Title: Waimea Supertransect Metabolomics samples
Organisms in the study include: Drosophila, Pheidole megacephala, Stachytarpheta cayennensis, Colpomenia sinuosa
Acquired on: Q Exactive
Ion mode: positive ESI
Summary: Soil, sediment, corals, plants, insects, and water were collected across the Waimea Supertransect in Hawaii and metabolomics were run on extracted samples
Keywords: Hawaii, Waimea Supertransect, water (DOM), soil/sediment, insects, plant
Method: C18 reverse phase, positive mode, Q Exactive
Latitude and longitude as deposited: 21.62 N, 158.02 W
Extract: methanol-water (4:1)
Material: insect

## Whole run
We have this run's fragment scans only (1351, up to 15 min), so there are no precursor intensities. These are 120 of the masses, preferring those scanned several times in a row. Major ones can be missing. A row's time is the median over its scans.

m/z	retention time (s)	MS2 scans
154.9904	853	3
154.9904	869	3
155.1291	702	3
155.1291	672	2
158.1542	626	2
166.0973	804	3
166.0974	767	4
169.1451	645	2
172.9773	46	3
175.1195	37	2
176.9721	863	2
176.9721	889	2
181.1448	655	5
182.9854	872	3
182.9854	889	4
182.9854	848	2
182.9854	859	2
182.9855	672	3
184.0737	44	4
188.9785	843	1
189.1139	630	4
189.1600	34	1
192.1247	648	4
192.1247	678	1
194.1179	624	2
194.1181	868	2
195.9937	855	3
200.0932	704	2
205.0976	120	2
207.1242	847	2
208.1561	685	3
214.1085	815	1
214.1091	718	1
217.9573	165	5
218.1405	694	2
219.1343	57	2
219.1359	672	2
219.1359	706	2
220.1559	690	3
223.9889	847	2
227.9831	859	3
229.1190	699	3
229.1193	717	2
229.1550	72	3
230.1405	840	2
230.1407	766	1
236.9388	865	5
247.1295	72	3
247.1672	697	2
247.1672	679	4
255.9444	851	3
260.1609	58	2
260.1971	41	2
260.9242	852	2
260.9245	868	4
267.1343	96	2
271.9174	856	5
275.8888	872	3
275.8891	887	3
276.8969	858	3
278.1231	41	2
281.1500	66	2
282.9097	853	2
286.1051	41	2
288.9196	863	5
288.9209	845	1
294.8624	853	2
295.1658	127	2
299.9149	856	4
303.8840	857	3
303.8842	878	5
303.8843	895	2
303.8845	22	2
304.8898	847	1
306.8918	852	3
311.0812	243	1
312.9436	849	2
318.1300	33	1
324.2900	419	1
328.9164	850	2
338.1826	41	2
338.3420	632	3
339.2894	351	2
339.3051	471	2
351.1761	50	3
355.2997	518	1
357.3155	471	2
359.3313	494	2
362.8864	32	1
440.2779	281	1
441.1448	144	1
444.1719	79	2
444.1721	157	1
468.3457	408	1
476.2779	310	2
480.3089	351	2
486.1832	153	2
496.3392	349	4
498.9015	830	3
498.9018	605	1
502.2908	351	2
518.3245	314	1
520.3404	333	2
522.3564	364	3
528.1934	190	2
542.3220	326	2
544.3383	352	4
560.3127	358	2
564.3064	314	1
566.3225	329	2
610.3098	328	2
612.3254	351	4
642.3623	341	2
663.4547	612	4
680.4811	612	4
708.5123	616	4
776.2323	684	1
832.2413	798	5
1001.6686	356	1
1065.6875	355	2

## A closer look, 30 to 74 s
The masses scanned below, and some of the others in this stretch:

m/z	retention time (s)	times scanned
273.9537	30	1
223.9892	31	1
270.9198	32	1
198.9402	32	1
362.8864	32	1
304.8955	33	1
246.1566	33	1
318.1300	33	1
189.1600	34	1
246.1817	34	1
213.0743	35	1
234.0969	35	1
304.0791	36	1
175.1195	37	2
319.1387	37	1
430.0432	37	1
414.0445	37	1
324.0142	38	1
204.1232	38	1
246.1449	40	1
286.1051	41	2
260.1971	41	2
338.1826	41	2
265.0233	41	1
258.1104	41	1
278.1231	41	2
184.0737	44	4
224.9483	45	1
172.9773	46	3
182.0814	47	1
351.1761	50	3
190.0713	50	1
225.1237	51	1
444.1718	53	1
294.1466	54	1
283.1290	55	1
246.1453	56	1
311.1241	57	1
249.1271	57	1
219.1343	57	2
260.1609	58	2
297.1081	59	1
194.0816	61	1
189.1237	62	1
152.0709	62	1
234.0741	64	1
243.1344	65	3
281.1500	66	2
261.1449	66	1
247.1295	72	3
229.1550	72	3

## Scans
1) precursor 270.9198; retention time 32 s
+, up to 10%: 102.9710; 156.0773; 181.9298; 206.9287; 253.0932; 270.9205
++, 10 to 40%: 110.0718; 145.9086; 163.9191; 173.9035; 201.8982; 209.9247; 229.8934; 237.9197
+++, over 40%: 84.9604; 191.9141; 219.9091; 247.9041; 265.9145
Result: Likely inorganic or metal-containing ion. Estimated probability 0.80.

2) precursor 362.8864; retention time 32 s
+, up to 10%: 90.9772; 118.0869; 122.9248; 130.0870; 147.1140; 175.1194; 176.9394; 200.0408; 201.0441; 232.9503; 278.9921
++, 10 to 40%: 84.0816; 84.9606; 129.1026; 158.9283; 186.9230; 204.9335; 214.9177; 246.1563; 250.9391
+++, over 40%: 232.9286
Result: Likely inorganic or metal-containing ion. Estimated probability 0.80.

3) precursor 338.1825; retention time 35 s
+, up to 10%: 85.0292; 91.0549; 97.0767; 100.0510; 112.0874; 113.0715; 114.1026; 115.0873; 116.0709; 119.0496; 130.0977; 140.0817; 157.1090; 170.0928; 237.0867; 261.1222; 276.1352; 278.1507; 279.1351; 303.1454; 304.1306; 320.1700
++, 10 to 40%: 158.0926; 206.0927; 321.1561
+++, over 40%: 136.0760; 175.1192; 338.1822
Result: Likely Kyotorphin, N=C(N)NCCCC(NC(=O)C(N)Cc1ccc(O)cc1)C(=O)O or a close isomer (C15H23N5O4, [M+H]+). Estimated probability 0.78. Likely class: Carboxylic acids and derivatives.
Assigned peaks:
91.0549 C7H7+
112.0874 C5H10N3+
115.0873 C5H11N2O+
116.0709 C5H10NO2+
119.0496 C8H7O+
130.0977 C5H12N3O+
136.0760 C8H10NO+
157.1090 C6H13N4O+ (C9H11NO3 lost)
158.0926 C6H12N3O2+ (C9H12N2O2 lost)
175.1192 C6H15N4O2+ (C9H9NO2 lost)
206.0927 C10H12N3O2+ (C5H12N2O2 lost)
278.1507 C14H20N3O3+ (CH4N2O lost)
279.1351 C14H19N2O4+ (CH5N3 lost)
303.1454 C15H19N4O3+ (H2O + NH3 lost)
321.1561 C15H21N4O4+ (NH3 lost)
338.1822 C15H24N5O4+ (precursor)

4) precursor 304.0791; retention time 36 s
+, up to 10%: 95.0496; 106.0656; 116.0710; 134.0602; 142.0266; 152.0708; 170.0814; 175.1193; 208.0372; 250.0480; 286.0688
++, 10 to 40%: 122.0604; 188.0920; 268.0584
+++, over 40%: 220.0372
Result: Level 4: C8H18NO9P | [M+H]+.
Assigned peaks:
116.0710 C5H10NO2+ (C3H9O7P lost)
122.0604 C7H8NO+
152.0708 C8H10NO2+
220.0372 C7H11NO5P+
268.0584 C8H15NO7P+ (2 H2O lost)

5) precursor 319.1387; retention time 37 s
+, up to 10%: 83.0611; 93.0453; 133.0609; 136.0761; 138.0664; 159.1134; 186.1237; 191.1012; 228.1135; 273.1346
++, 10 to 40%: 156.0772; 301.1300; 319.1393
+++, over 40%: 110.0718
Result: Likely YH dipeptide, NC(Cc1ccc(O)cc1)C(=O)NC(Cc1cnc[nH]1)C(=O)O or a close isomer (C15H18N4O4, [M+H]+). Estimated probability 0.74. Likely class: Carboxylic acids and derivatives.
Assigned peaks:
83.0611 C4H7N2+
110.0718 C5H8N3+
156.0772 C6H10N3O2+ (C9H9NO2 lost)
301.1300 C15H17N4O3+ (H2O lost)
319.1393 C15H19N4O4+ (precursor)

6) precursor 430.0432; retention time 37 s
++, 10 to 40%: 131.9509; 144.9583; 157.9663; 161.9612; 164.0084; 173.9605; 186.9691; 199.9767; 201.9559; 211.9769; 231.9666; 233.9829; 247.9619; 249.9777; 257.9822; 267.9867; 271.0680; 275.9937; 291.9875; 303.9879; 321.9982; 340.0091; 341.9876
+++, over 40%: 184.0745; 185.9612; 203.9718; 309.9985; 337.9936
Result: Likely inorganic or metal-containing ion. Estimated probability 0.80.

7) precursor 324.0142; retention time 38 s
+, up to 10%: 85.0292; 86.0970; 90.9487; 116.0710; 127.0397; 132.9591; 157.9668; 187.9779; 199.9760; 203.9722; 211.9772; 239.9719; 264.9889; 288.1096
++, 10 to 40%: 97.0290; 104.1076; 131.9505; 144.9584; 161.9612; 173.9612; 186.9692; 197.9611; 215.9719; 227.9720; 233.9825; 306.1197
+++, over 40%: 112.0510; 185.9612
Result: Likely inorganic or metal-containing ion. Estimated probability 0.80.

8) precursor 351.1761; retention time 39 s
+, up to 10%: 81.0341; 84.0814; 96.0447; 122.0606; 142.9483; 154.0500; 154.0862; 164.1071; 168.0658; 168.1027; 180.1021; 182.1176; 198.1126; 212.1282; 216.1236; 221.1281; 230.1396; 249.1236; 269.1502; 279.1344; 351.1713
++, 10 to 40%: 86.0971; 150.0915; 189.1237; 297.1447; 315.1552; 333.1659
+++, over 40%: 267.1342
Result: Likely formula C14H26N2O8 ([M+H]+, ion C14H27N2O8+). Estimated probability 0.76.
Assigned peaks:
86.0971 C5H12N+
150.0915 C9H12NO+
154.0500 C7H8NO3+
164.1071 C10H14NO+
168.0658 C8H10NO3+
189.1237 C8H17N2O3+ (C6H10O5 lost)
216.1236 C10H18NO4+ (C4H9NO4 lost)
230.1396 C11H20NO4+ (C3H7NO4 lost)
267.1342 C13H19N2O4+
333.1659 C14H25N2O7+ (H2O lost)

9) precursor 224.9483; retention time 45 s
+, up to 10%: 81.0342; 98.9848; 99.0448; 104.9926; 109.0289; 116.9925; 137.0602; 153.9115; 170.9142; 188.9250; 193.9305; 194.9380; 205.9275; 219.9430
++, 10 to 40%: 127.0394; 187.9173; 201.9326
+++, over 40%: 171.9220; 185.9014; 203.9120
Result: Likely inorganic or metal-containing ion. Estimated probability 0.80.

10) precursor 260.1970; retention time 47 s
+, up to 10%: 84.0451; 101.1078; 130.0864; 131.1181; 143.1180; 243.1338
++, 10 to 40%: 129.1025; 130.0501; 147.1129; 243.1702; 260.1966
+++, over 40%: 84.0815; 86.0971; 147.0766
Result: Likely formula C12H25N3O3 ([M+H]+, ion C12H26N3O3+). Estimated probability 1.00. Likely class: Carboxylic acids and derivatives.
Assigned peaks:
84.0451 C4H6NO+ (C8H20N2O2 lost)
84.0815 C5H10N+ (C7H16N2O3 lost)
86.0971 C5H12N+ (C7H14N2O3 lost)
129.1025 C6H13N2O+ (C6H13NO2 lost)
130.0501 C5H8NO3+ (C7H18N2 lost)
130.0864 C6H12NO2+ (C6H14N2O lost)
147.0766 C5H11N2O3+ (C7H15N lost)
147.1129 C6H15N2O2+ (C6H11NO lost)
260.1966 C12H26N3O3+ (precursor)
Ranked candidates for C12H25N3O3 [M+H]+:
0.09 Lysyl-Isoleucine, CCC(C)C(NC(=O)C(N)CCCCN)C(=O)O
0.05 isoleucyl-lysine, CCC(C)C(N)C(=O)NC(CCCCN)C(=O)O
0.05 H-Lys-Leu-OH, CC(C)CC(NC(=O)C(N)CCCCN)C(=O)O
0.03 6-amino-2-(2-aminohexanoylamino)hexanoic acid, CCCCC(N)C(=O)NC(CCCCN)C(=O)O
0.78 not listed

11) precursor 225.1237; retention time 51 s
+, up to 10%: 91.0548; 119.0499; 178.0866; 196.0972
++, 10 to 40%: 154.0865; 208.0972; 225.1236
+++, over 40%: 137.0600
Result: [M+H]+ of C11H16N2O3; best candidate, uncertain: NCCC(=O)NCCc1ccc(O)c(O)c1. Estimated probability 0.70.
Assigned peaks:
137.0600 C8H9O2+ (C3H8N2O lost)
154.0865 C8H12NO2+ (C3H5NO lost)
178.0866 C10H12NO2+ (CH5NO lost)
196.0972 C10H14NO3+ (CH3N lost)
208.0972 C11H14NO3+ (NH3 lost)
225.1236 C11H17N2O3+ (precursor)
Ranked candidates:
0.70 NCCC(=O)NCCc1ccc(O)c(O)c1 as [M+H]+
0.06 N-[2-(3,4-dihydroxyphenyl)ethyl]prop-2-enamide, C=CC(=O)NCCc1ccc(O)c(O)c1 as [M+NH4]+
0.24 not listed

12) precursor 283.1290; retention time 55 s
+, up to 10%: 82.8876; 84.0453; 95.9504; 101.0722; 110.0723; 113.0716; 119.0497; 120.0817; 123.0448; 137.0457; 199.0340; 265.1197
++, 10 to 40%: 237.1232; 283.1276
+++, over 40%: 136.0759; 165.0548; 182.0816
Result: [M+H]+ of C13H18N2O5; a weak lead is Thr-Tyr, CC(O)C(N)C(=O)NC(Cc1ccc(O)cc1)C(=O)O or something close to it. Estimated probability 0.67. Likely class: Carboxylic acids and derivatives.
Assigned peaks:
84.0453 C4H6NO+ (C9H13NO4 lost)
101.0722 C4H9N2O+ (C9H10O4 lost)
113.0716 C5H9N2O+ (C8H10O4 lost)
119.0497 C8H7O+ (C5H12N2O4 lost)
120.0817 C8H10N+ (C5H9NO5 lost)
123.0448 C7H7O2+ (C6H12N2O3 lost)
136.0759 C8H10NO+ (C5H9NO4 lost)
137.0457 C4H9O5+ (C9H10N2 lost)
165.0548 C9H9O3+ (C4H10N2O2 lost)
182.0816 C9H12NO3+ (C4H7NO2 lost)
265.1197 C13H17N2O4+ (H2O lost)
283.1276 C13H19N2O5+ (precursor)

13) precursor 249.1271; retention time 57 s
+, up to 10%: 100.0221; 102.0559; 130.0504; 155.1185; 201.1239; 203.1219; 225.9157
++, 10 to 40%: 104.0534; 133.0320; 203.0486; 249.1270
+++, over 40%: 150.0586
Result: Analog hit: Met-C4:0 | CCCC(=O)NC(CCSC)C(=O)O | [M+H]+ | delta +29.0265 | +CH3N. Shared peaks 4, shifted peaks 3. Ion C10H21N2O3S+, neutral C10H20N2O3S. The link is tentative.
Assigned peaks:
102.0559 C4H8NO2+ (C6H13NOS lost)
104.0534 C4H10NS+ (C6H11NO3 lost)
133.0320 C5H9O2S+ (C5H12N2O lost)
150.0586 C5H12NO2S+ (C5H9NO lost)
155.1185 C8H15N2O+ (C2H6O2S lost)
201.1239 C9H17N2O3+ (CH4S lost)
203.1219 C9H19N2OS+ (CH2O2 lost)
249.1270 C10H21N2O3S+ (precursor)

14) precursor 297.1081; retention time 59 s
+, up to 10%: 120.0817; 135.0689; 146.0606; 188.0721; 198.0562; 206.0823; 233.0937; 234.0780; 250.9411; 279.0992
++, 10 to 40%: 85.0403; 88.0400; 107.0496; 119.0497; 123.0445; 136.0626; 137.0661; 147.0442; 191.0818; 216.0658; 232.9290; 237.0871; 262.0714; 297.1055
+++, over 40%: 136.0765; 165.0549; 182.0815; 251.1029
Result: Likely Aspartyltyrosine, NC(CC(=O)O)C(=O)NC(Cc1ccc(O)cc1)C(=O)O or a close isomer (C13H16N2O6, [M+H]+). Estimated probability 0.72. Likely class: Carboxylic acids and derivatives.
Assigned peaks:
85.0403 C3H5N2O+
88.0400 C3H6NO2+
107.0496 C7H7O+ (C6H10N2O5 lost)
119.0497 C8H7O+ (C5H10N2O5 lost)
120.0817 C8H10N+ (C5H7NO6 lost)
123.0445 C7H7O2+ (C6H10N2O4 lost)
136.0765 C8H10NO+ (C5H7NO5 lost)
146.0606 C9H8NO+ (C4H9NO5 lost)
147.0442 C9H7O2+ (C4H10N2O4 lost)
165.0549 C9H9O3+ (C4H8N2O3 lost)
182.0815 C9H12NO3+ (C4H5NO3 lost)
188.0721 C11H10NO2+ (C2H7NO4 lost)
191.0818 C10H11N2O2+ (C3H6O4 lost)
198.0562 C12H8NO2+
206.0823 C11H12NO3+ (C2H5NO3 lost)
216.0658 C12H10NO3+
233.0937 C12H13N2O3+ (CH2O2 + H2O lost)
234.0780 C12H12NO4+ (CH5NO2 lost)
251.1029 C12H15N2O4+ (CH2O2 lost)
262.0714 C13H12NO5+ (H2O + NH3 lost)
279.0992 C13H15N2O5+ (H2O lost)

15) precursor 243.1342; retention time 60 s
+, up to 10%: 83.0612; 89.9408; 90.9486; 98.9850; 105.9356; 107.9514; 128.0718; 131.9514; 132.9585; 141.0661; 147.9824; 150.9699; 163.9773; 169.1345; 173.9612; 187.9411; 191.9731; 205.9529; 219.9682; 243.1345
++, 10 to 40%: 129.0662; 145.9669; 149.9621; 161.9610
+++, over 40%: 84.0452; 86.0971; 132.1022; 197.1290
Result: Composition C11H19N2O4+; not identified further. Estimated probability 1.00. Likely class: Carboxylic acids and derivatives.
Assigned peaks:
84.0452 C4H6NO+ (C7H13NO3 lost)
86.0971 C5H12N+ (C6H7NO4 lost)
129.0662 C5H9N2O2+ (C6H10O2 lost)
132.1022 C6H14NO2+ (C5H5NO2 lost)
141.0661 C6H9N2O2+ (C5H10O2 lost)
197.1290 C10H17N2O2+ (CH2O2 lost)
243.1345 C11H19N2O4+ (precursor)
Ranked candidates for C11H18N2O4 [M+H]+:
0.22 Pyroglutamylleucine, CC(C)CC(NC(=O)C1CCC(=O)N1)C(=O)O
0.06 CC(C)CC1NC(=O)C(CCC(=O)O)NC1=O
0.03 PyroglutamylIsoleucine, CCC(C)C(NC(=O)C1CCC(=O)N1)C(=O)O
0.69 not listed

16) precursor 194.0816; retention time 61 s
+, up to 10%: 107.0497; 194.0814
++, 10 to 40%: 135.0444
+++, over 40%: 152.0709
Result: Composition C10H12NO3+; not identified further. Estimated probability 1.00.
Assigned peaks:
107.0497 C7H7O+ (C3H5NO2 lost)
135.0444 C8H7O2+ (C2H5NO lost)
152.0709 C8H10NO2+ (C2H2O lost)
194.0814 C10H12NO3+ (precursor)

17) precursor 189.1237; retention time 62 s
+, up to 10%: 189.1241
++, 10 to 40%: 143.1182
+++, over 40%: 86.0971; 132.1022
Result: Likely formula C8H16N2O3 ([M+H]+, ion C8H17N2O3+). Estimated probability 0.98. Likely class: Carboxylic acids and derivatives.
Assigned peaks:
86.0971 C5H12N+ (C3H5NO3 lost)
132.1022 C6H14NO2+ (C2H3NO lost)
143.1182 C7H15N2O+ (CH2O2 lost)
189.1241 C8H17N2O3+ (precursor)
Ranked candidates for C8H16N2O3 [M+H]+:
0.16 Gly-Ile, CCC(C)C(NC(=O)CN)C(=O)O
0.12 Gly-Leu, CC(C)CC(NC(=O)CN)C(=O)O
0.72 not listed

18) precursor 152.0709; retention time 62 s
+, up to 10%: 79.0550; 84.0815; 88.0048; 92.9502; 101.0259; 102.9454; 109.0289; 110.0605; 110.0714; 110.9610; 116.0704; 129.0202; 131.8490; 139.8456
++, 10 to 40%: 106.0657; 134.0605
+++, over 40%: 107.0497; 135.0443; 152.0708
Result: Composition C8H10NO2+; not identified further. Estimated probability 1.00. Likely class: Phenols.
Assigned peaks:
79.0550 C6H7+ (C2H3NO2 lost)
106.0657 C7H8N+ (CH2O2 lost)
107.0497 C7H7O+ (CH3NO lost)
109.0289 C6H5O2+ (C2H5N lost)
134.0605 C8H8NO+ (H2O lost)
135.0443 C8H7O2+ (NH3 lost)
152.0708 C8H10NO2+ (precursor)

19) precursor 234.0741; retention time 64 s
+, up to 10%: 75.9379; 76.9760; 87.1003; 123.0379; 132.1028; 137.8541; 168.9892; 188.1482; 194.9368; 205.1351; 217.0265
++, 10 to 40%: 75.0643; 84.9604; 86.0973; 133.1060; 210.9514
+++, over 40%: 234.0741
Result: Composition C10H13NNaO4+; not identified further. Another ion of the same compound would help confirm this.

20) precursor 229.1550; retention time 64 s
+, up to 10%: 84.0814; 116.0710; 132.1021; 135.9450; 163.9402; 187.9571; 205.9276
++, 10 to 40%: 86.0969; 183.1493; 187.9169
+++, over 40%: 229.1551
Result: Likely formula C11H20N2O3 ([M+H]+, ion C11H21N2O3+). Estimated probability 0.74. Likely class: Carboxylic acids and derivatives.
Assigned peaks:
84.0814 C5H10N+ (C6H11NO3 lost)
86.0969 C5H12N+ (C6H9NO3 lost)
116.0710 C5H10NO2+ (C6H11NO lost)
132.1021 C6H14NO2+ (C5H7NO lost)
183.1493 C10H19N2O+ (CH2O2 lost)
229.1551 C11H21N2O3+ (precursor)
Ranked candidates for C11H20N2O3 [M+H]+:
0.11 CC(C)CC(NC(=O)CCN1CC1)C(=O)O (in silico)
0.89 not listed

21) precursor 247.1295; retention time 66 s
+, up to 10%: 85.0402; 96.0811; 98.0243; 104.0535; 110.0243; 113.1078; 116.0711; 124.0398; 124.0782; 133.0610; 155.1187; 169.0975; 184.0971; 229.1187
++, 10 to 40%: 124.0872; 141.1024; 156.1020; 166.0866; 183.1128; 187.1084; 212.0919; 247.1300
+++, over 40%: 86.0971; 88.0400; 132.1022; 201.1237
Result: [M+H]+ of C10H18N2O5. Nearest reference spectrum aspartylleucine, CC(C)CC(NC(=O)C(N)CC(=O)O)C(=O)O; the fit is partial, so an isomer is as likely. Class: Carboxylic acids and derivatives.
Assigned peaks:
85.0402 C3H5N2O+ (C7H14O4 lost)
86.0971 C5H12N+ (C5H7NO5 lost)
88.0400 C3H6NO2+ (C7H13NO3 lost)
98.0243 C4H4NO2+ (C6H15NO3 lost)
110.0243 C5H4NO2+
113.1078 C6H13N2+ (C4H6O5 lost)
116.0711 C5H10NO2+ (C5H9NO3 lost)
124.0398 C6H6NO2+
132.1022 C6H14NO2+ (C4H5NO3 lost)
141.1024 C7H13N2O+ (C3H6O4 lost)
155.1187 C8H15N2O+ (C2H4O4 lost)
156.1020 C8H14NO2+ (C2H5NO3 lost)
166.0866 C9H12NO2+
169.0975 C8H13N2O2+ (C2H6O3 lost)
183.1128 C9H15N2O2+ (CH2O2 + H2O lost)
184.0971 C9H14NO3+ (CH5NO2 lost)
187.1084 C8H15N2O3+ (C2H4O2 lost)
201.1237 C9H17N2O3+ (CH2O2 lost)
212.0919 C10H14NO4+ (H2O + NH3 lost)
229.1187 C10H17N2O4+ (H2O lost)
247.1300 C10H19N2O5+ (precursor)

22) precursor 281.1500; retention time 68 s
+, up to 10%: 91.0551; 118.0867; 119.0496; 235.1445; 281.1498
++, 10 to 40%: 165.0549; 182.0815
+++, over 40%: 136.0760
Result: Likely formula C14H20N2O4 ([M+H]+, ion C14H21N2O4+). Estimated probability 0.97. Likely class: Carboxylic acids and derivatives.
Assigned peaks:
91.0551 C7H7+ (C7H14N2O4 lost)
119.0496 C8H7O+ (C6H14N2O3 lost)
136.0760 C8H10NO+ (C6H11NO3 lost)
165.0549 C9H9O3+ (C5H12N2O lost)
182.0815 C9H12NO3+ (C5H9NO lost)
281.1498 C14H21N2O4+ (precursor)
Ranked candidates for C14H20N2O4 [M+H]+:
0.13 Val-Tyr, CC(C)C(N)C(=O)NC(Cc1ccc(O)cc1)C(=O)O
0.09 2-(5-aminopentanoylamino)-3-(4-hydroxyphenyl)propanoic acid, NCCCCC(=O)NC(Cc1ccc(O)cc1)C(=O)O
0.06 Tyrosyl-Valine, CC(C)C(NC(=O)C(N)Cc1ccc(O)cc1)C(=O)O
0.72 not listed

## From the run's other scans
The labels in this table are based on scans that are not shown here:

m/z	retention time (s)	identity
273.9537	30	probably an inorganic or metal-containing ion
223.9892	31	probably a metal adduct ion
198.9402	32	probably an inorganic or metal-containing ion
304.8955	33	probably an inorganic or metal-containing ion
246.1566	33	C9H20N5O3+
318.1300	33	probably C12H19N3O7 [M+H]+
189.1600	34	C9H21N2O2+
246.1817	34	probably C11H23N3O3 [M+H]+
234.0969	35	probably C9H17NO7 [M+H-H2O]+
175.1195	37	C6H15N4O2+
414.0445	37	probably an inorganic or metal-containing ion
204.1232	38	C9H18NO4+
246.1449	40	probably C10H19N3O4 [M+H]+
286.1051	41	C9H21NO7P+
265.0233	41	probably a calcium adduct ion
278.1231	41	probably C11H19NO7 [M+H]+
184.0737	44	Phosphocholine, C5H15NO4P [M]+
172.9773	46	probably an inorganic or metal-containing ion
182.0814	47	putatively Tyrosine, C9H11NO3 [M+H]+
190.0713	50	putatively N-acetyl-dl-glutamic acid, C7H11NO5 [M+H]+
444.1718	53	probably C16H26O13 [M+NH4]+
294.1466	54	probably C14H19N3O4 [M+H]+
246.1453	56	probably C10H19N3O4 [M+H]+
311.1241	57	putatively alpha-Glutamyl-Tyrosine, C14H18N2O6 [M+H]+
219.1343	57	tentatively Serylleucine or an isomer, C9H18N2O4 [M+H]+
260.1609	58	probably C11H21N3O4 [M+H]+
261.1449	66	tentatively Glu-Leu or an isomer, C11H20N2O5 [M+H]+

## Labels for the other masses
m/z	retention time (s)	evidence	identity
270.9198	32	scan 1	probably an inorganic or metal-containing ion
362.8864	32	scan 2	probably an inorganic or metal-containing ion
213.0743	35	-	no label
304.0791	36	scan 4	probably C8H18NO9P [M+H]+
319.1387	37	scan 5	likely YH dipeptide or an isomer, C15H18N4O4 [M+H]+
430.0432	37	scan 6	probably an inorganic or metal-containing ion
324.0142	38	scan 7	probably an inorganic or metal-containing ion
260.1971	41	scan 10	probably C12H25N3O3 [M+H]+
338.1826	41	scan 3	likely Kyotorphin or an isomer, C15H23N5O4 [M+H]+
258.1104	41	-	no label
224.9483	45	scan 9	probably an inorganic or metal-containing ion
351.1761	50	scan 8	probably C14H26N2O8 [M+H]+
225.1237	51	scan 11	tentatively NCCC(=O)NCCc1ccc(O)c(O)c1, C11H16N2O3 [M+H]+
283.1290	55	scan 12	tentatively Thr-Tyr or an isomer, C13H18N2O5 [M+H]+
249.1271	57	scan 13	probably C10H20N2O3S [M+H]+
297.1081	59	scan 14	likely Aspartyltyrosine or an isomer, C13H16N2O6 [M+H]+
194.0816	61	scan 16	C10H12NO3+
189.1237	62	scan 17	probably C8H16N2O3 [M+H]+
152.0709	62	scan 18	C8H10NO2+
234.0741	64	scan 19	probably C10H13NNaO4+
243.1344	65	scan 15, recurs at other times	C11H19N2O4+ (perhaps background, or a peak's tail)
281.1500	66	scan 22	probably C14H20N2O4 [M+H]+
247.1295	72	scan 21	tentatively aspartylleucine or an isomer, C10H18N2O5 [M+H]+
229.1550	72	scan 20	probably C11H20N2O3 [M+H]+